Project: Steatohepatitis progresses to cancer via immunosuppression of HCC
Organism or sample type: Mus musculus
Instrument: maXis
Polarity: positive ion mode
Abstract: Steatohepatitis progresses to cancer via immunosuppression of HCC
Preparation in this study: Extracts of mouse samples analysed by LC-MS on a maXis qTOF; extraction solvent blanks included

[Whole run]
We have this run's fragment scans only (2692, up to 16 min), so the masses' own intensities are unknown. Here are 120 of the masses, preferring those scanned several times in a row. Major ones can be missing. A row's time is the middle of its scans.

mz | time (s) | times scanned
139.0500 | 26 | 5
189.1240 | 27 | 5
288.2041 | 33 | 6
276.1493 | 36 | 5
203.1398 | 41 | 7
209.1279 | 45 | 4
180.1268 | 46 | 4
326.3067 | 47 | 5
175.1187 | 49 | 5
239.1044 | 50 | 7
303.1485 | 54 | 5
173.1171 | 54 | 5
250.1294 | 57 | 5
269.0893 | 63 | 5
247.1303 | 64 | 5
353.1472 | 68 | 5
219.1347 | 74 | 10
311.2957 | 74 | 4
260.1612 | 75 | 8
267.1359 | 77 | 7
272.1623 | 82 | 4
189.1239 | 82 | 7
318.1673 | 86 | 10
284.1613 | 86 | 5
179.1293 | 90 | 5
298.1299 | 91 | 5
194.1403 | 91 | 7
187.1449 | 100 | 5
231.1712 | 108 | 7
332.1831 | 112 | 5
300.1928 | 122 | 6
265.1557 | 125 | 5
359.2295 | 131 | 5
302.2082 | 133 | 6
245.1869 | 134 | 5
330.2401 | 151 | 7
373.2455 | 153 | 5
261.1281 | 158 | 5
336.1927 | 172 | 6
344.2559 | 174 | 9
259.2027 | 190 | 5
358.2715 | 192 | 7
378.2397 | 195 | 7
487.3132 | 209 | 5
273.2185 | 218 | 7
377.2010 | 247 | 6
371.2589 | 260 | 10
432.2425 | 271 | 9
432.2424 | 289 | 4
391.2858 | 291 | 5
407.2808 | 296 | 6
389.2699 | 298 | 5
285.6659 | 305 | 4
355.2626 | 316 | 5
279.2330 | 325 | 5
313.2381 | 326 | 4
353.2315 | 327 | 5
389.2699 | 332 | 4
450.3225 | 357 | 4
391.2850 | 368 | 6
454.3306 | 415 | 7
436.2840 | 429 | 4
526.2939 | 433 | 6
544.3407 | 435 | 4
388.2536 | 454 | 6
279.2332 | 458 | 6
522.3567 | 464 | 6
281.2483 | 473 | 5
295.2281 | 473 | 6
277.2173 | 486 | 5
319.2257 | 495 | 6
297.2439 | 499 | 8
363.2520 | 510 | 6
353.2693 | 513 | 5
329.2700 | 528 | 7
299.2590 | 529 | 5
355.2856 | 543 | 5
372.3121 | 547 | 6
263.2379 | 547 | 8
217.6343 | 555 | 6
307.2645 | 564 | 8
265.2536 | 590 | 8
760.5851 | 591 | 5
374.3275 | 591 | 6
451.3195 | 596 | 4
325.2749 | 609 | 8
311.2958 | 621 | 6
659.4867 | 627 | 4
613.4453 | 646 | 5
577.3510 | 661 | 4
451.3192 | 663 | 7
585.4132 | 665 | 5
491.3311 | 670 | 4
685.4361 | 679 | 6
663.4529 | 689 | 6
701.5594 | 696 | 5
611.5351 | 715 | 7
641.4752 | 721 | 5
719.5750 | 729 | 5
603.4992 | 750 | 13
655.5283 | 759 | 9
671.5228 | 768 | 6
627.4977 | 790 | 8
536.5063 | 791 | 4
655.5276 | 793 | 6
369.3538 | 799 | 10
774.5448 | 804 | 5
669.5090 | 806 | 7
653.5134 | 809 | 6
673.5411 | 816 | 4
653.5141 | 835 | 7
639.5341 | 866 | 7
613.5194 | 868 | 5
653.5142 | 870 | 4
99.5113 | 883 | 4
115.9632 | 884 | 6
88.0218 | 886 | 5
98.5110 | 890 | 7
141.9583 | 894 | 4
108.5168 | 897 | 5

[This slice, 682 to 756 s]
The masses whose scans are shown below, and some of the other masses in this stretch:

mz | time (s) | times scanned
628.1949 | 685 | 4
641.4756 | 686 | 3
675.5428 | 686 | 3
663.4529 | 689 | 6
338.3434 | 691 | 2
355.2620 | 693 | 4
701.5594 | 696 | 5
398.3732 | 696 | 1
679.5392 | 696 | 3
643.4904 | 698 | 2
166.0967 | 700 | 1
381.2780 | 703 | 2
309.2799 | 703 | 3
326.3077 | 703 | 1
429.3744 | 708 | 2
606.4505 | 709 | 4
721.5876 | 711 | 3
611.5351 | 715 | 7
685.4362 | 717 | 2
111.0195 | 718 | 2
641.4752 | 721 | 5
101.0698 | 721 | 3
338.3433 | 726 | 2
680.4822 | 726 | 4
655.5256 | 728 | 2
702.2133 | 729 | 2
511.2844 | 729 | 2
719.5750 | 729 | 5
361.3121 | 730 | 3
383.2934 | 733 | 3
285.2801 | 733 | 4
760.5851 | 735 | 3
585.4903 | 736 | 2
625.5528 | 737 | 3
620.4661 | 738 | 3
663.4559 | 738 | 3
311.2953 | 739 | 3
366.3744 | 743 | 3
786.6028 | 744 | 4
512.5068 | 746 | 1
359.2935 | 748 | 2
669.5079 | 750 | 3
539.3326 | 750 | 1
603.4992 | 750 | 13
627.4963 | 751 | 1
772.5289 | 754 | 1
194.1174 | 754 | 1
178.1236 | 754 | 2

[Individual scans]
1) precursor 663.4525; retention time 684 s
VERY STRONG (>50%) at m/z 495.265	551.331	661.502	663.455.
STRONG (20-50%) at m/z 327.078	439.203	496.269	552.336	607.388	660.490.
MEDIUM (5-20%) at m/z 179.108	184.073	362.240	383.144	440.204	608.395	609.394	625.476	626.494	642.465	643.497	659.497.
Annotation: [M+H]+ of C42H63O4P; a weak lead is Tris(2,4-di-tert-butylphenyl)phosphate, CC(C)(C)c1ccc(OP(=O)(Oc2ccc(C(C)(C)C)cc2C(C)(C)C)Oc2ccc(C(C)(C)C)cc2C(C)(C)C)c(C(C)(C)C)c1 or something close to it. A better scan would help confirm this.
Chance of each structure for C42H63O4P [M+H]+:
Tris(2,4-di-tert-butylphenyl)phosphate, CC(C)(C)c1ccc(OP(=O)(Oc2ccc(C(C)(C)C)cc2C(C)(C)C)Oc2ccc(C(C)(C)C)cc2C(C)(C)C)c(C(C)(C)C)c1: 40%
tris(2,6-ditert-butylphenyl) phosphate, CC(C)(C)c1cccc(C(C)(C)C)c1OP(=O)(Oc1c(C(C)(C)C)cccc1C(C)(C)C)Oc1c(C(C)(C)C)cccc1C(C)(C)C: 5%
none of these: 55%
Peak formulas, by exact mass:
m/z 439.203 C26H32O4P+
m/z 495.265 C30H40O4P+
m/z 551.331 C34H48O4P+
m/z 607.388 C38H56O4P+ (C4H8 lost)
m/z 608.395 C38H57O4P+•
m/z 663.455 precursor

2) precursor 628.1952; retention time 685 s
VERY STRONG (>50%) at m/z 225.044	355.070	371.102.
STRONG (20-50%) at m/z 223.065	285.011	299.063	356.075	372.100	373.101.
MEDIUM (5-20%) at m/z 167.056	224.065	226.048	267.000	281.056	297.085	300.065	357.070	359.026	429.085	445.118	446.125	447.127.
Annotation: Reads as siloxane background ion.

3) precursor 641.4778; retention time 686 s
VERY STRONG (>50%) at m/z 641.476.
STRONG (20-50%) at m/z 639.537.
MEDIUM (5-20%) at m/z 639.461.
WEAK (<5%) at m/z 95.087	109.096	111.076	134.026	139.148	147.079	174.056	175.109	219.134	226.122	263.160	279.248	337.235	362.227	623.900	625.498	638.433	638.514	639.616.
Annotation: Best ion formula, uncertain: C40H65O6+. A better scan would help confirm this.

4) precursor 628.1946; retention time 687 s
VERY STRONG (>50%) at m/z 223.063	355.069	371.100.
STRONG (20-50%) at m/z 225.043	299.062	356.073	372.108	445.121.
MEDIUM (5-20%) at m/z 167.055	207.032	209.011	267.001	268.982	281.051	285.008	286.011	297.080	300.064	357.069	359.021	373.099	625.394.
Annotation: Reads as siloxane background ion.

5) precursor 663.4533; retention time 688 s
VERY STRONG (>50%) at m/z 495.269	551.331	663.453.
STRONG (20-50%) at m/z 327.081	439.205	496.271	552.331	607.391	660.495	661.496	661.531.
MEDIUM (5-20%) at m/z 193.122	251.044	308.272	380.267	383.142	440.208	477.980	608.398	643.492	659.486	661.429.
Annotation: [M+H]+ of C42H63O4P; a weak lead is Tris(2,4-di-tert-butylphenyl)phosphate, CC(C)(C)c1ccc(OP(=O)(Oc2ccc(C(C)(C)C)cc2C(C)(C)C)Oc2ccc(C(C)(C)C)cc2C(C)(C)C)c(C(C)(C)C)c1 or something close to it.

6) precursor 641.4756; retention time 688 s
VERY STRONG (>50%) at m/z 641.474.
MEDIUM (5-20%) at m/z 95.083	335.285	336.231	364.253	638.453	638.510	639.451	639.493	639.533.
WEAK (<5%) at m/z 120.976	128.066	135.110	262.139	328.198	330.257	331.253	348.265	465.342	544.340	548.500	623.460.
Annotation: Best ion formula, uncertain: C40H65O6+. A better scan would help confirm this.

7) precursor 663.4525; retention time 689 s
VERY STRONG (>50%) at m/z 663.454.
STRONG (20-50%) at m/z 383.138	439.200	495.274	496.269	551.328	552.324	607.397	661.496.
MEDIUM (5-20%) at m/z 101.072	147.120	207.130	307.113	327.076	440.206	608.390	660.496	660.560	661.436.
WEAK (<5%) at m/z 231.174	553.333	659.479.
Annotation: Likely Tris(2,4-di-tert-butylphenyl)phosphate, CC(C)(C)c1ccc(OP(=O)(Oc2ccc(C(C)(C)C)cc2C(C)(C)C)Oc2ccc(C(C)(C)C)cc2C(C)(C)C)c(C(C)(C)C)c1 (C42H63O4P, [M+H]+).

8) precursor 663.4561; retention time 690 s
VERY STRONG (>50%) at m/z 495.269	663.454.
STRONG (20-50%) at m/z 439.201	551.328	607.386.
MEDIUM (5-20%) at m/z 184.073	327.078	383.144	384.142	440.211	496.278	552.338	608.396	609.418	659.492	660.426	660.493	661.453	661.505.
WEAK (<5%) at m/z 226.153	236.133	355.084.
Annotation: Tentatively Tris(2,4-di-tert-butylphenyl)phosphate, CC(C)(C)c1ccc(OP(=O)(Oc2ccc(C(C)(C)C)cc2C(C)(C)C)Oc2ccc(C(C)(C)C)cc2C(C)(C)C)c(C(C)(C)C)c1 (C42H63O4P, [M+H]+).

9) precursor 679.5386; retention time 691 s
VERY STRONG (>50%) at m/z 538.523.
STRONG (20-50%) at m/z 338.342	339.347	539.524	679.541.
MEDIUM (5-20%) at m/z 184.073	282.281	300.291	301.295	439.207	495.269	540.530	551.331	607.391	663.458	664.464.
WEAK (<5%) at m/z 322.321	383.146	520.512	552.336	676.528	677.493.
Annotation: Ion formula C36H76N2O7P+; adduct and structure open. Likely class: Organic phosphoric acids and derivatives.
Peak formulas, by exact mass:
m/z 184.073 C5H15NO4P+
m/z 300.291 C18H38NO2+
m/z 338.342 C22H44NO+
m/z 679.541 precursor

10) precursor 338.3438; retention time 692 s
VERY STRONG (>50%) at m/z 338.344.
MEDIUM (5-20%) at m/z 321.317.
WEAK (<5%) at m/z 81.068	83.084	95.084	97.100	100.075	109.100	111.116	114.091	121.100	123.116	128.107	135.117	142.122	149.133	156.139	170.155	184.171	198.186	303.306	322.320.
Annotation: Tentatively the lipid FA 22:1 amide (C22H43NO, [M+H]+).
Peak formulas, by exact mass:
m/z 95.084 C7H11+
m/z 97.100 C7H13+
m/z 100.075 C5H10NO+
m/z 109.100 C8H13+
m/z 111.116 C8H15+
m/z 114.091 C6H12NO+
m/z 121.100 C9H13+
m/z 123.116 C9H15+
m/z 128.107 C7H14NO+
m/z 135.117 C10H15+
m/z 142.122 C8H16NO+
m/z 149.133 C11H17+
m/z 156.139 C9H18NO+
m/z 170.155 C10H20NO+
m/z 198.186 C12H24NO+
m/z 338.344 precursor

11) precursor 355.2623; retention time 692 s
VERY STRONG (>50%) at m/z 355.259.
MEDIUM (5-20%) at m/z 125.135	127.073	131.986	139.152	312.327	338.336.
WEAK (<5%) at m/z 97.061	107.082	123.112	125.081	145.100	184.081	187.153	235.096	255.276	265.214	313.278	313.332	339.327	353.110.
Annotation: Best ion formula, uncertain: C22H36NaO2+. A better scan would help confirm this.

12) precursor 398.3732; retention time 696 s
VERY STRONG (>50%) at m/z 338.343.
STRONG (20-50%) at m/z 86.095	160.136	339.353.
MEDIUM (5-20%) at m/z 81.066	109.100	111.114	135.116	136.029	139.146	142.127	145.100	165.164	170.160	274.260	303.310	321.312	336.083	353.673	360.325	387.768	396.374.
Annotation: Small ions: 165.164 C12H21+, 86.095 C5H12N+. Often a marker: 86.095 (leucine or isoleucine immonium); isomers are possible. Tentative formulas, best first: C23H48N3O2+, score 0.12.

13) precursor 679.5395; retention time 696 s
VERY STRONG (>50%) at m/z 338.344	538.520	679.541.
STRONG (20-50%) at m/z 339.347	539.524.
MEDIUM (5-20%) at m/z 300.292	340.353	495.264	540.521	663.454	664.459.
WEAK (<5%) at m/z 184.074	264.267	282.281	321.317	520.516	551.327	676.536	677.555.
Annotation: Probably PE-Cer 34:0;O3, C36H75N2O7P, as [M+H]+.
Peak formulas, by exact mass:
m/z 538.520 C34H68NO3+
m/z 679.541 precursor

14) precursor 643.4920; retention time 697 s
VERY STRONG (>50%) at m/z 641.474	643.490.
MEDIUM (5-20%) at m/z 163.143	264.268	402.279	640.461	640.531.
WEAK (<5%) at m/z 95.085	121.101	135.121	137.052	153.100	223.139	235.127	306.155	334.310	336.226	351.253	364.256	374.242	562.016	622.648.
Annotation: Best ion formula, uncertain: C38H68NaO6+. A better scan would help confirm this.

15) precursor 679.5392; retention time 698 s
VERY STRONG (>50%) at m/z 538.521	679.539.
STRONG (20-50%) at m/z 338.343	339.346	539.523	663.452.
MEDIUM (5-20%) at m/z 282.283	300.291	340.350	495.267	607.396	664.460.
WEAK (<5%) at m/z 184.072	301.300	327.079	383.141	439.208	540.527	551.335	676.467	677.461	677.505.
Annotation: Probably PE-Cer 34:0;O3, C36H75N2O7P, as [M+H]+.
Peak formulas, by exact mass:
m/z 300.291 C18H38NO2+
m/z 338.343 C22H44NO+
m/z 538.521 C34H68NO3+
m/z 679.539 precursor

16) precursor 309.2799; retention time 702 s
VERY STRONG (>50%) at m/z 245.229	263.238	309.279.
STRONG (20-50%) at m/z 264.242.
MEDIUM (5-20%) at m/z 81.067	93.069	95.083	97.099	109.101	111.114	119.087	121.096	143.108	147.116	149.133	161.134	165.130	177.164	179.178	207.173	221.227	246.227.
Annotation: C20H37O2+; most likely C20H36O2 as [M+H]+. No structure assigned.

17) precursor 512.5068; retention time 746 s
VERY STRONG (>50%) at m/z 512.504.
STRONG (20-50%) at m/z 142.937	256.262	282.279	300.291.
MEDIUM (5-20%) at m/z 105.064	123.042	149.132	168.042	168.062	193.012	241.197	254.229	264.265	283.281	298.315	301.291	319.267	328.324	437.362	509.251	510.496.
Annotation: Best ion formula, uncertain: C32H66NO3+.

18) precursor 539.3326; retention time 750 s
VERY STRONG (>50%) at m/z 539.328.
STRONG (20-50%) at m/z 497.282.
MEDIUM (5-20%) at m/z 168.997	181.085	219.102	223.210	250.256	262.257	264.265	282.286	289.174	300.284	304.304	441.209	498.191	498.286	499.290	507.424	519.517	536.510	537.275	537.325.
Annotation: Precursor loses C3H6 to 497.282.

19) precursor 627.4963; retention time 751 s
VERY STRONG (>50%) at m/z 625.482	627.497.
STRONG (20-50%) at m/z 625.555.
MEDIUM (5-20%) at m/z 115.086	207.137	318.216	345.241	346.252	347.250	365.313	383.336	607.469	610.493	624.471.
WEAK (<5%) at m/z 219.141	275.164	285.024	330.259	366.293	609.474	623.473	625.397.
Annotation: Best ion formula, uncertain: C38H68NaO5+. This ion alone may not settle the call.

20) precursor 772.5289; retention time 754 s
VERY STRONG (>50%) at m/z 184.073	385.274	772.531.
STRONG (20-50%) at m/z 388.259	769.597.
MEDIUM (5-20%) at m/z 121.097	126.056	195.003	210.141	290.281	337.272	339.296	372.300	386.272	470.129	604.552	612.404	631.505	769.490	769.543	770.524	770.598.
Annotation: Best ion formula, uncertain: C45H75NO7P+.
Peak formulas, by exact mass:
m/z 184.073 C5H15NO4P+
m/z 337.272 C21H37O3+
m/z 385.274 C25H37O3+
m/z 388.259 C20H39NO4P+
m/z 612.404 C33H59NO7P+
m/z 772.531 precursor

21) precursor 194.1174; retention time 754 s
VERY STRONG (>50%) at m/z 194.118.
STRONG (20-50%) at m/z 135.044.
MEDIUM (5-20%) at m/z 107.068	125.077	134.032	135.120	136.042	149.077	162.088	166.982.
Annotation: Best ion formula, uncertain: C11H16NO2+.

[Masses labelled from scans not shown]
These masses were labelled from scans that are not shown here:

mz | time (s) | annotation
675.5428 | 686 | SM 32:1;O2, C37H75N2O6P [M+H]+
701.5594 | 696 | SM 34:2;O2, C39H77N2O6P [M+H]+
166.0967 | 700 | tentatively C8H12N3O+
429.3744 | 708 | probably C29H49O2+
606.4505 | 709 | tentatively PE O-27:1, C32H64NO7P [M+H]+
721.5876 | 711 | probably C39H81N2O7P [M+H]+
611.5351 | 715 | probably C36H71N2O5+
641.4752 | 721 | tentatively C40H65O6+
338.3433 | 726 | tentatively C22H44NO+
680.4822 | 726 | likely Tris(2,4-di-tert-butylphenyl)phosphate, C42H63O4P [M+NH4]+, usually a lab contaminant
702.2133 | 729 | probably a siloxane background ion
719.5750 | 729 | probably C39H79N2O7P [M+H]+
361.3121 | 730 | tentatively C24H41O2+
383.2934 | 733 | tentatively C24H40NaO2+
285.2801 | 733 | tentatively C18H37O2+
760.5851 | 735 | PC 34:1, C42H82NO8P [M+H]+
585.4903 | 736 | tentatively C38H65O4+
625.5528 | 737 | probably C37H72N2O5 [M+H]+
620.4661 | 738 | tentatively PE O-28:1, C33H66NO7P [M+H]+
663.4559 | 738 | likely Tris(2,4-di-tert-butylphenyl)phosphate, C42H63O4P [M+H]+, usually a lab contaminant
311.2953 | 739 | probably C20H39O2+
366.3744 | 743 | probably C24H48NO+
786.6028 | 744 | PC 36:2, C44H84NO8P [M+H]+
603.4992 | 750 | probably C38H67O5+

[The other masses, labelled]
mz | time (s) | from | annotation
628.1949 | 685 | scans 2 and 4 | probably a siloxane background ion
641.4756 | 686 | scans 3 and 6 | tentatively C40H65O6+
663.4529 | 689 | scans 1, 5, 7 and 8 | likely Tris(2,4-di-tert-butylphenyl)phosphate, C42H63O4P [M+H]+, usually a lab contaminant
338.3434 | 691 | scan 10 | tentatively FA 22:1 amide, C22H43NO [M+H]+, usually a lab contaminant
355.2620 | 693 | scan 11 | tentatively C22H36NaO2+
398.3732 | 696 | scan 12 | unknown
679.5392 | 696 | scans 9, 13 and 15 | likely PE-Cer 34:0;O3, C36H75N2O7P [M+H]+
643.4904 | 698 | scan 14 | tentatively C38H68NaO6+
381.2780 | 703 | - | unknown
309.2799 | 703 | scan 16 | probably C20H36O2 [M+H]+
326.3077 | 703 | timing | probably [M+NH4]+ of the molecule that gives 309.2799 (C20H36O2)
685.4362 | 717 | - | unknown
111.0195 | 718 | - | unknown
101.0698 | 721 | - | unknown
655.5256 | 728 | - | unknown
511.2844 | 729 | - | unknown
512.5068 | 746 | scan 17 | tentatively C32H66NO3+
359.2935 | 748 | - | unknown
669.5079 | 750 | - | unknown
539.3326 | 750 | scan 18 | unknown
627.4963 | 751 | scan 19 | tentatively C38H68NaO5+
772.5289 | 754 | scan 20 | tentatively C45H75NO7P+
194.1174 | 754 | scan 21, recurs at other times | tentatively C11H16NO2+ (perhaps background, or a peak's tail)
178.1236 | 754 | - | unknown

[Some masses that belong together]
- At 703 s, 2 masses probably come from one molecule, C20H36O2: 309.2799 [M+H]+ and 326.3077 [M+NH4]+.